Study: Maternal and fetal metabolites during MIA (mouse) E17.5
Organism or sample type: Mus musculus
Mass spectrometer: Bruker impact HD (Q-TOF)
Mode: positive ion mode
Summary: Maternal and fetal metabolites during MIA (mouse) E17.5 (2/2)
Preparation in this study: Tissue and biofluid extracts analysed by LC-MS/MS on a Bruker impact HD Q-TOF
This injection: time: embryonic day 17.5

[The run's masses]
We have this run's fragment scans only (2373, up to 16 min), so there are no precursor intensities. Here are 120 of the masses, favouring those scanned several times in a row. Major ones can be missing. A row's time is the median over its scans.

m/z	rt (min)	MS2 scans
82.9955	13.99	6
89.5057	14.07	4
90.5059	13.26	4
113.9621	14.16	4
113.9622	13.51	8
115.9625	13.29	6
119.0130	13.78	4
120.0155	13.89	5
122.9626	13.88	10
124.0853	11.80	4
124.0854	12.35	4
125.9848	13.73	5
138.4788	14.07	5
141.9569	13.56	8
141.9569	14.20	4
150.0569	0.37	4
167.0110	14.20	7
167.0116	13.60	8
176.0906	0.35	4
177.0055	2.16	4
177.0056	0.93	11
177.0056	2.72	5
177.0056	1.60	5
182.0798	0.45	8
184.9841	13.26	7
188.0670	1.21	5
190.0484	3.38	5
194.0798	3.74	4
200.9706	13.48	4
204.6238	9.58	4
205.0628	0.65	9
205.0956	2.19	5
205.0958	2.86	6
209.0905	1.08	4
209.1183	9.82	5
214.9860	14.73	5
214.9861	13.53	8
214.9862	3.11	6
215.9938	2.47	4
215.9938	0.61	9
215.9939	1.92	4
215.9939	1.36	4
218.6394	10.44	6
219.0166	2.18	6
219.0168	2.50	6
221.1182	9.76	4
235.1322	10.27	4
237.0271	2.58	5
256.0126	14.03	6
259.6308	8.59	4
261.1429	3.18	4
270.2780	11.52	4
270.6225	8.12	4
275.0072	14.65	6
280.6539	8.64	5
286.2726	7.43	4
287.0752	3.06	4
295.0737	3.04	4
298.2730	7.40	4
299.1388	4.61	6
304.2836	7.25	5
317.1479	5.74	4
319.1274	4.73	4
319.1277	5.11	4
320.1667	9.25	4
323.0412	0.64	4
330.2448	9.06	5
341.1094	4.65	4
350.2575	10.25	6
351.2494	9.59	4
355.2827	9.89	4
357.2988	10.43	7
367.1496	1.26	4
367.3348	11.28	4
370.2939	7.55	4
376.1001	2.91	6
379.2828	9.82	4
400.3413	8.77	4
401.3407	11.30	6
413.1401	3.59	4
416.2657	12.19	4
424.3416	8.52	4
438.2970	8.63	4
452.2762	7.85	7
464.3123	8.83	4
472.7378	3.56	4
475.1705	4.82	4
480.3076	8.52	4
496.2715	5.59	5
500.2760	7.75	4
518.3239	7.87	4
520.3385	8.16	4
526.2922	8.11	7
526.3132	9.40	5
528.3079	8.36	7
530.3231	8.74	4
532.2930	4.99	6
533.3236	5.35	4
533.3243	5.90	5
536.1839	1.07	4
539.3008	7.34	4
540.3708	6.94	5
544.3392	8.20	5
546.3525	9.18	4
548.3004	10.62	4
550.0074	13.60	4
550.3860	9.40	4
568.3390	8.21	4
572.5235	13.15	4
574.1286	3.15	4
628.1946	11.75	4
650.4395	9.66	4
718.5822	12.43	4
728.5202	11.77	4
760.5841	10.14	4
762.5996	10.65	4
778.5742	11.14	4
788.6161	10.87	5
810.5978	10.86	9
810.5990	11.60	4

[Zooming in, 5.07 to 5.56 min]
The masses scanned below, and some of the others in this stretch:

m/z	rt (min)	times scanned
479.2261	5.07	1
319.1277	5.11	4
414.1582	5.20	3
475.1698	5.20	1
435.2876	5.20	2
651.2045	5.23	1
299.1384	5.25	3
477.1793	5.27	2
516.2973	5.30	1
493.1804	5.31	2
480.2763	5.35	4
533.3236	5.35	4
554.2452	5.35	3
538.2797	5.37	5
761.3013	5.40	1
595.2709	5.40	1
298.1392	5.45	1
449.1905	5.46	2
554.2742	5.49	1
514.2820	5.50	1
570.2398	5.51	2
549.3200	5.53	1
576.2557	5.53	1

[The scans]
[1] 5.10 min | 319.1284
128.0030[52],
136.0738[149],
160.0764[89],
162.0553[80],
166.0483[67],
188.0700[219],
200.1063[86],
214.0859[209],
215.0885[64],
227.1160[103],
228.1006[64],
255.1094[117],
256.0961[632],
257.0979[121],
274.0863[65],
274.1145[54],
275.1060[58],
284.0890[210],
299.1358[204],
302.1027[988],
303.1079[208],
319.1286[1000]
Ion formula C16H19N2O5+; adduct and structure open. Confidence 0.98.
Peak formulas, by exact mass:
136.0738 = C8H10NO+
166.0483 = C8H8NO3+
188.0700 = C11H10NO2+
200.1063 = C13H14NO+
214.0859 = C13H12NO2+
227.1160 = C14H15N2O+ loss of C2H4O4
228.1006 = C14H14NO2+ loss of C2H5NO3
255.1094 = C15H15N2O2+ loss of CH2O2 + H2O
256.0961 = C15H14NO3+ loss of CH5NO2
284.0890 = C16H14NO4+ loss of H2O + NH3
319.1286 = C16H19N2O5+ (precursor)

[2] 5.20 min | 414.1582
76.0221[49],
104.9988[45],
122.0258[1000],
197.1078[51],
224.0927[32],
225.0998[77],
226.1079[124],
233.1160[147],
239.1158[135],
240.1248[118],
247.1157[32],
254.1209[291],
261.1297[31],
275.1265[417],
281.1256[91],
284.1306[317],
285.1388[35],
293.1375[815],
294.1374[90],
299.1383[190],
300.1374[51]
Unknown.

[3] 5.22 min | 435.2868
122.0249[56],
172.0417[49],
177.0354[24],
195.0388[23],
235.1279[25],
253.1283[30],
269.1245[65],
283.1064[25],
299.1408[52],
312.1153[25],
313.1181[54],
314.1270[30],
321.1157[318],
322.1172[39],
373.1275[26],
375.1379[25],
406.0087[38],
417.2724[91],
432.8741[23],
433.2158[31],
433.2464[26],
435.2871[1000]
Tentative composition C27H40NaO3+. This ion alone may not settle the call.

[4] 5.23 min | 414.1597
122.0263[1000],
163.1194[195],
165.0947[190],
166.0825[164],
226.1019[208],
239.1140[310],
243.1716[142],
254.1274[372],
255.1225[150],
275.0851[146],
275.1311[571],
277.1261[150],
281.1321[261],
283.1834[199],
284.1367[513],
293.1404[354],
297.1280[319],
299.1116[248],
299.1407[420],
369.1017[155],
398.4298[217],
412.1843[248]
Precursor loses C2H7N to 369.1017.

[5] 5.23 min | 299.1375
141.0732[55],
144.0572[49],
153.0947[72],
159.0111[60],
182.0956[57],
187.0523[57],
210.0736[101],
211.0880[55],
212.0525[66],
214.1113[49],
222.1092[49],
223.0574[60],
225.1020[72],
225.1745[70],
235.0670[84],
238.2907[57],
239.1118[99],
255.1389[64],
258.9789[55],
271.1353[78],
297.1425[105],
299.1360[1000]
Tentative composition C17H19N2O3+.

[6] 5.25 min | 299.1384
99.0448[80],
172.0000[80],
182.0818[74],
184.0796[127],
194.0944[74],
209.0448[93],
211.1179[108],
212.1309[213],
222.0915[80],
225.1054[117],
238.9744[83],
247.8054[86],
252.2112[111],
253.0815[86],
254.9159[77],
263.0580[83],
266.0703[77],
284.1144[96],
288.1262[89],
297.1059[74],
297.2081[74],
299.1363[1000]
Tentative composition C17H19N2O3+. A better scan would help confirm this.

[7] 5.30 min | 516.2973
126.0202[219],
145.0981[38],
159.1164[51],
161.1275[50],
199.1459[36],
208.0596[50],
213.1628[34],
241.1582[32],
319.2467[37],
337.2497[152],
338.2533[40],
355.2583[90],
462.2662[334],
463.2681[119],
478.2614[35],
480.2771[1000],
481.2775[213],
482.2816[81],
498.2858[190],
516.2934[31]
Level 3: C26H45NO7S | [M+H]+ | taurohyocholic acid or isomer | CC(CCC(=O)NCCS(=O)(=O)O)C1CCC2C3C(O)C(O)C4CC(O)CCC4(C)C3CCC12C.
Peak formulas, by exact mass:
126.0202 = C2H8NO3S+
319.2467 = C17H35O5+
337.2497 = C24H33O+
355.2583 = C24H35O2+
462.2662 = C26H40NO4S+ loss of 3 H2O
480.2771 = C26H42NO5S+ loss of 2 H2O
498.2858 = C26H44NO6S+ loss of H2O

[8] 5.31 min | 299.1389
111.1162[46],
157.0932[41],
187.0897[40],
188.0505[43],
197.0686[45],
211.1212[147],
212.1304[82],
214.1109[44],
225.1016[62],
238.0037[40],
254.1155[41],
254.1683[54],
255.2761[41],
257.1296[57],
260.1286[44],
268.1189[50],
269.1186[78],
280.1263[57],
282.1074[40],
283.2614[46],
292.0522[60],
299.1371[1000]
Ion formula C17H19N2O3+; adduct and structure open. A better scan would help confirm this.

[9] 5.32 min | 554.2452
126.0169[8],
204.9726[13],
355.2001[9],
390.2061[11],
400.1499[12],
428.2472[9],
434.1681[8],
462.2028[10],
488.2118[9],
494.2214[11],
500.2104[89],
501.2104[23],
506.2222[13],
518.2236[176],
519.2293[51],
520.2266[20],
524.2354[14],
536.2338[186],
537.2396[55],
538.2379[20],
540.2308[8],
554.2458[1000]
Precursor loses H2O to 536.2338, 2 H2O to 518.2236, 3 H2O to 500.2104. Tentative formulas, best first: C27H37N3NaO8+, score 0.50. Top candidate: [M+Na]+ of C27H37N3O8. Under C27H37N3NaO8+: assigned ions: 540.2308 C26H35N3NaO8+, 536.2338 C27H35N3NaO7+, 524.2354 C26H35N3NaO7+, 506.2222 C26H33N3NaO6+, 462.2028 C22H33NNaO8+, 126.0169 C5H4NO3+.

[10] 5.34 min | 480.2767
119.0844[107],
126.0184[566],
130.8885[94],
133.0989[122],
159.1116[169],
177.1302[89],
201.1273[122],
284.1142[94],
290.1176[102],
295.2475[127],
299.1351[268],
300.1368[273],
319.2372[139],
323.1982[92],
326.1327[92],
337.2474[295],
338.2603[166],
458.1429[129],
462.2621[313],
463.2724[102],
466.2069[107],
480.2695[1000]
Precursor loses H2O to 462.2621. Fragments with one fitting formula: 126.0184 C5H4NO3+, 119.0844 C9H11+.

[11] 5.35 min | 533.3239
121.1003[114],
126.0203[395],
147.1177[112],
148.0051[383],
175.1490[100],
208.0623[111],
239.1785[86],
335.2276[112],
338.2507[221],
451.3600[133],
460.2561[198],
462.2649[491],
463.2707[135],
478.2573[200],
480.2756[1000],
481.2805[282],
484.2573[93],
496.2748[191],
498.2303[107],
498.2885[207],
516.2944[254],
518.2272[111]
Comes out with scan 7, and together they fit one molecule, C26H45NO7S, as [M+H]+ there and [M+NH4]+ here. The ion is then C26H49N2O7S+.
Peak formulas, by exact mass:
121.1003 = C9H13+
126.0203 = C2H8NO3S+
148.0051 = C4H6NO3S+
175.1490 = C10H23S+
208.0623 = C7H14NO4S+
239.1785 = C18H23+
460.2561 = C22H40N2O6S+•
462.2649 = C26H40NO4S+
480.2756 = C26H42NO5S+ loss of 2 H2O + NH3
516.2944 = C26H46NO7S+ loss of NH3
Chance of each structure for C26H45NO7S [M+NH4]+:
0.09 CC(CCC(=O)NCCS(=O)(=O)O)C1CCC2C3(O)CCC4CC(O)CCC4(C)C3CC(O)C12C
0.05 taurohyocholic acid, CC(CCC(=O)NCCS(=O)(=O)O)C1CCC2C3C(O)C(O)C4CC(O)CCC4(C)C3CCC12C
0.04 CC(CCC(=O)NCCS(=O)(=O)O)C1CCC2C3C(O)CC4CC(O)CCC4(C)C3(O)CCC12C
0.03 Taurocholic acid, CC(CCC(=O)NCCS(=O)(=O)O)C1CCC2C3C(O)CC4CC(O)CCC4(C)C3CC(O)C12C
0.79 none of these

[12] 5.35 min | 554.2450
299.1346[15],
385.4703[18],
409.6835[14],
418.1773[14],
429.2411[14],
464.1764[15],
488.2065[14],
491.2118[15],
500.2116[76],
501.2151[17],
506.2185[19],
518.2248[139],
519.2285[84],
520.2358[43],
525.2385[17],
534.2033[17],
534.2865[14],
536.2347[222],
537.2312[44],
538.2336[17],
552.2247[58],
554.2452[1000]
Precursor loses H2O to 536.2347, 3 H2O to 500.2116. Tentative formulas, best first: C27H37N3NaO8+, score 0.21.

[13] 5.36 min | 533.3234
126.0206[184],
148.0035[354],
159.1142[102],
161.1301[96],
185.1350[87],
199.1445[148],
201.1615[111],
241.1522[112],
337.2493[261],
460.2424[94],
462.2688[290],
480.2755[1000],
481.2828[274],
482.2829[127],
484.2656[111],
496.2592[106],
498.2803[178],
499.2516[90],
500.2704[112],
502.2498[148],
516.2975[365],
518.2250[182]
Appears at about the same time as scan 7, and the two masses fit one molecule, C26H45NO7S, as [M+H]+ there and [M+NH4]+ here. Tentatively taurohyocholic acid, CC(CCC(=O)NCCS(=O)(=O)O)C1CCC2C3C(O)C(O)C4CC(O)CCC4(C)C3CCC12C or a related isomer (C26H45NO7S, [M+NH4]+). Confidence 0.54.
Peak formulas, by exact mass:
126.0206 = C2H8NO3S+
161.1301 = C12H17+
185.1350 = C11H21S+
201.1615 = C15H21+
241.1522 = C12H21N2O3+
480.2755 = C26H42NO5S+ loss of 2 H2O + NH3
481.2828 = C26H43NO5S+•
484.2656 = C25H42NO6S+
516.2975 = C26H46NO7S+ loss of NH3

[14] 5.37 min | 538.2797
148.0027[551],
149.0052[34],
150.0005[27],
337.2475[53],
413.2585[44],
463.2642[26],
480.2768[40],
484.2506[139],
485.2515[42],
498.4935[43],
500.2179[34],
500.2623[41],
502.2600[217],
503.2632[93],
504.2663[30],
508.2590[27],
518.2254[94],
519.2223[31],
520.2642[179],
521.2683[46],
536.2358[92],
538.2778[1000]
Comes out with scan 7, and the two masses fit one molecule, C26H45NO7S, as [M+H]+ there and [M+Na]+ here. That would make the ion C26H45NNaO7S+.
Peak formulas, by exact mass:
480.2768 = C26H42NO5S+
520.2642 = C26H43NNaO6S+ loss of H2O
538.2778 = C26H45NNaO7S+ (precursor)

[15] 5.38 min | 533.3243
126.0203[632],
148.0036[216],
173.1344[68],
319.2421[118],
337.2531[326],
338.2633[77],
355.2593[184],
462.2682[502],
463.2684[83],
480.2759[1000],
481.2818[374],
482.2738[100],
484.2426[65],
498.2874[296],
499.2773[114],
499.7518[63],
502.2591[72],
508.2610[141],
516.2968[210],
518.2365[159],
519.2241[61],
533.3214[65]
Elutes with scan 7, and the two masses fit one molecule, C26H45NO7S, as [M+H]+ there and [M+NH4]+ here. Tentatively taurohyocholic acid, CC(CCC(=O)NCCS(=O)(=O)O)C1CCC2C3C(O)C(O)C4CC(O)CCC4(C)C3CCC12C or a related isomer (C26H45NO7S, [M+NH4]+). Confidence 0.56.
Peak formulas, by exact mass:
126.0203 = C2H8NO3S+
173.1344 = C10H21S+
319.2421 = C21H35S+
355.2593 = C24H35O2+
463.2684 = C23H43O7S+ loss of C3H6N2
480.2759 = C26H42NO5S+ loss of 2 H2O + NH3
482.2738 = C25H42N2O5S+•
498.2874 = C26H44NO6S+ loss of H2O + NH3
499.2773 = C25H43N2O6S+
516.2968 = C26H46NO7S+ loss of NH3
533.3214 = C26H49N2O7S+ (precursor)

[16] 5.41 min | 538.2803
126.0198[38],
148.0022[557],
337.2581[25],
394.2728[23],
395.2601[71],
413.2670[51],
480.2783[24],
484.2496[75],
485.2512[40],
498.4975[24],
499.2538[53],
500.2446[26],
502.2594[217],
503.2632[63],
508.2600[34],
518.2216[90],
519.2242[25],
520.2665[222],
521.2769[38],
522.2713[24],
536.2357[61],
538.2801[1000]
Comes out with scan 7, and together they fit one molecule, C26H45NO7S, as [M+H]+ there and [M+Na]+ here. That would make the ion C26H45NNaO7S+.
Peak formulas, by exact mass:
126.0198 = C2H8NO3S+
395.2601 = C23H39O3S+
520.2665 = C26H43NNaO6S+ loss of H2O
538.2801 = C26H45NNaO7S+ (precursor)

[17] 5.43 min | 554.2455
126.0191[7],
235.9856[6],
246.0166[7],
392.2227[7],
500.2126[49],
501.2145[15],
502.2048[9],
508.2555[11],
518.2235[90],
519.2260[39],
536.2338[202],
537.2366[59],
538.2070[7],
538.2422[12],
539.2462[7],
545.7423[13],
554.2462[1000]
Precursor loses H2O to 536.2338, 2 H2O to 518.2235, 3 H2O to 500.2126.

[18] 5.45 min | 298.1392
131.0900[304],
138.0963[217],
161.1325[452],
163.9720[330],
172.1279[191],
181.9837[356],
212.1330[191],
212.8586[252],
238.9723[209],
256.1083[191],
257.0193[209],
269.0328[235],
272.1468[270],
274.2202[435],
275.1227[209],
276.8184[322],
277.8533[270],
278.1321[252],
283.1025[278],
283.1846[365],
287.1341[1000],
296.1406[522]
Precursor loses HF to 278.1321.

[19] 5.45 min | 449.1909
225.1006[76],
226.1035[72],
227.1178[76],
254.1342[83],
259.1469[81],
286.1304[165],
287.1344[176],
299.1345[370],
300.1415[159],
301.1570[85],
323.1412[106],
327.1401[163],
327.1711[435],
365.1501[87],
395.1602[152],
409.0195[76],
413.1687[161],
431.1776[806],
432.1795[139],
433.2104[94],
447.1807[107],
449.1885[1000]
Precursor loses H2O to 431.1776, 2 H2O to 413.1687.

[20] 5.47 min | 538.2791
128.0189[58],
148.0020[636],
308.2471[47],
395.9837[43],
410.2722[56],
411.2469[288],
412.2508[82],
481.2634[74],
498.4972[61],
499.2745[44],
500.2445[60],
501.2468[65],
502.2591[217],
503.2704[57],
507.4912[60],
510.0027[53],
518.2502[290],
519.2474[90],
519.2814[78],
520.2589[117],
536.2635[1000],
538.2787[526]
Comes out with scan 7, and together they fit one molecule, C26H45NO7S, as [M+H]+ there and [M+Na]+ here. The ion is then C26H45NNaO7S+.

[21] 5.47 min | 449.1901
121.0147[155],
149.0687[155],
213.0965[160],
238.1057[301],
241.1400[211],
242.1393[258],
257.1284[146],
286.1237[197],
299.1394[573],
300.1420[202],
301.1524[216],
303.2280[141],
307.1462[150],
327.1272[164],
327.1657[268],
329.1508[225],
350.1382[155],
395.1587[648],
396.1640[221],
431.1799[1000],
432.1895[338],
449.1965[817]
Precursor loses H2O to 431.1799, 3 H2O to 395.1587.

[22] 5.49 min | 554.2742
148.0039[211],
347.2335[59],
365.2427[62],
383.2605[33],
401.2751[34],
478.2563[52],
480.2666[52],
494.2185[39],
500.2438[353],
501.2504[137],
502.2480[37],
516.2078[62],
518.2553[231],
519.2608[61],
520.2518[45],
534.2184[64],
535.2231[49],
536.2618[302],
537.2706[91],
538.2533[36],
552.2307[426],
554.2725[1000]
Ion C26H45NNaO8S+, likely [M+Na]+ of C26H45NO8S; structure open. Confidence 0.81.
Peak formulas, by exact mass:
480.2666 = C24H41NaO8+•
501.2504 = C25H41O8S+ loss of CH4NNa
536.2618 = C26H43NNaO7S+ loss of H2O
537.2706 = C26H44NNaO7S+•
554.2725 = C26H45NNaO8S+ (precursor)
Chance of each structure for C26H45NO8S [M+Na]+:
0.15 CC(CC(O)C(=O)NCCS(=O)(=O)O)C1CCC2C3C(O)CC4CC(O)CCC4(C)C3CC(O)C12C
0.04 CC(CC(O)C(=O)NCCS(=O)(=O)O)C1CCC2C3C(O)C(O)C4CC(O)CCC4(C)C3CCC12C (in silico)
0.04 CC(CC(O)C(=O)NCCS(=O)(=O)O)C1CC(O)C2C3C(O)CC4CC(O)CCC4(C)C3CCC12C
0.77 none of these

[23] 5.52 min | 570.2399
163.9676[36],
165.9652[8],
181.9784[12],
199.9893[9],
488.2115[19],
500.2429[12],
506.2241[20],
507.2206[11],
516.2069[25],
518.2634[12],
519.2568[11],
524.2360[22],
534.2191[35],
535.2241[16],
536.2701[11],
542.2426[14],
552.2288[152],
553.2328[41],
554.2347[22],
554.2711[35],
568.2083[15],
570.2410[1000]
Precursor loses H2O to 552.2288, 2 H2O to 534.2191, 3 H2O to 516.2069, CH2O2 + H2O to 506.2241.

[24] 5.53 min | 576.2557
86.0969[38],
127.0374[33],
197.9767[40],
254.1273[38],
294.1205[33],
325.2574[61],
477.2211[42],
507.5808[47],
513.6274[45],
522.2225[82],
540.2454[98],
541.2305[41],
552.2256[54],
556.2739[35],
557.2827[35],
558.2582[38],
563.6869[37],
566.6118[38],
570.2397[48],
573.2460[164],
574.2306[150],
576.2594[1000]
Comes out with scan 22, and the two masses fit one molecule, C26H45NO8S, as [M+Na]+ there and [M+2Na-H]+ here. Going by this scan only: Precursor loses 3 H2O to 522.2225. Fragments with one fitting formula: 86.0969 C5H12N+. Possible markers: 86.0969 (leucine or isoleucine immonium).

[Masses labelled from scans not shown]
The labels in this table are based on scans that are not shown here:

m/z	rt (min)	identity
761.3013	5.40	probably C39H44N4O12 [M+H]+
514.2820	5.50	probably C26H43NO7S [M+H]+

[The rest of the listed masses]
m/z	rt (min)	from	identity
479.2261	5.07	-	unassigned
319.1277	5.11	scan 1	C16H19N2O5+
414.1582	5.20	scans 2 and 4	unassigned
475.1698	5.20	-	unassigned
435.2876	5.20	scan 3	tentatively C27H40NaO3+
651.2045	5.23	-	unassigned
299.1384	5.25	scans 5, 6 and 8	tentatively C17H19N2O3+
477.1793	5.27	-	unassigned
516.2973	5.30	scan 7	tentatively taurohyocholic acid or an isomer, C26H45NO7S [M+H]+
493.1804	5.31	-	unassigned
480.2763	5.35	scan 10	unassigned
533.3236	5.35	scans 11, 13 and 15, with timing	probably [M+NH4]+ of the molecule that gives 516.2973 (tentatively taurohyocholic acid or an isomer)
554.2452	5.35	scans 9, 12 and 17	unassigned
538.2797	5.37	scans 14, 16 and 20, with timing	probably [M+Na]+ of the molecule that gives 516.2973 (tentatively taurohyocholic acid or an isomer)
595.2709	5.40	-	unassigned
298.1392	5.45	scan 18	unassigned
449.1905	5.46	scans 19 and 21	unassigned
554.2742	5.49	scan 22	probably C26H45NO8S [M+Na]+
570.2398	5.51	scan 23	unassigned
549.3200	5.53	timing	probably [M+NH4]+ of the molecule that gives 554.2742 (C26H45NO8S)
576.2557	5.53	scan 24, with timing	probably [M+2Na-H]+ of the molecule that gives 554.2742 (C26H45NO8S)

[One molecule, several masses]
- At 5.30 min, 3 masses probably come from one molecule, tentatively taurohyocholic acid or an isomer (C26H45NO7S): 516.2973 [M+H]+, 538.2797 [M+Na]+ and 533.3236 [M+NH4]+.
- At 5.49 min, 3 masses probably come from one molecule, C26H45NO8S: 554.2742 [M+Na]+, 549.3200 [M+NH4]+ and 576.2557 [M+2Na-H]+.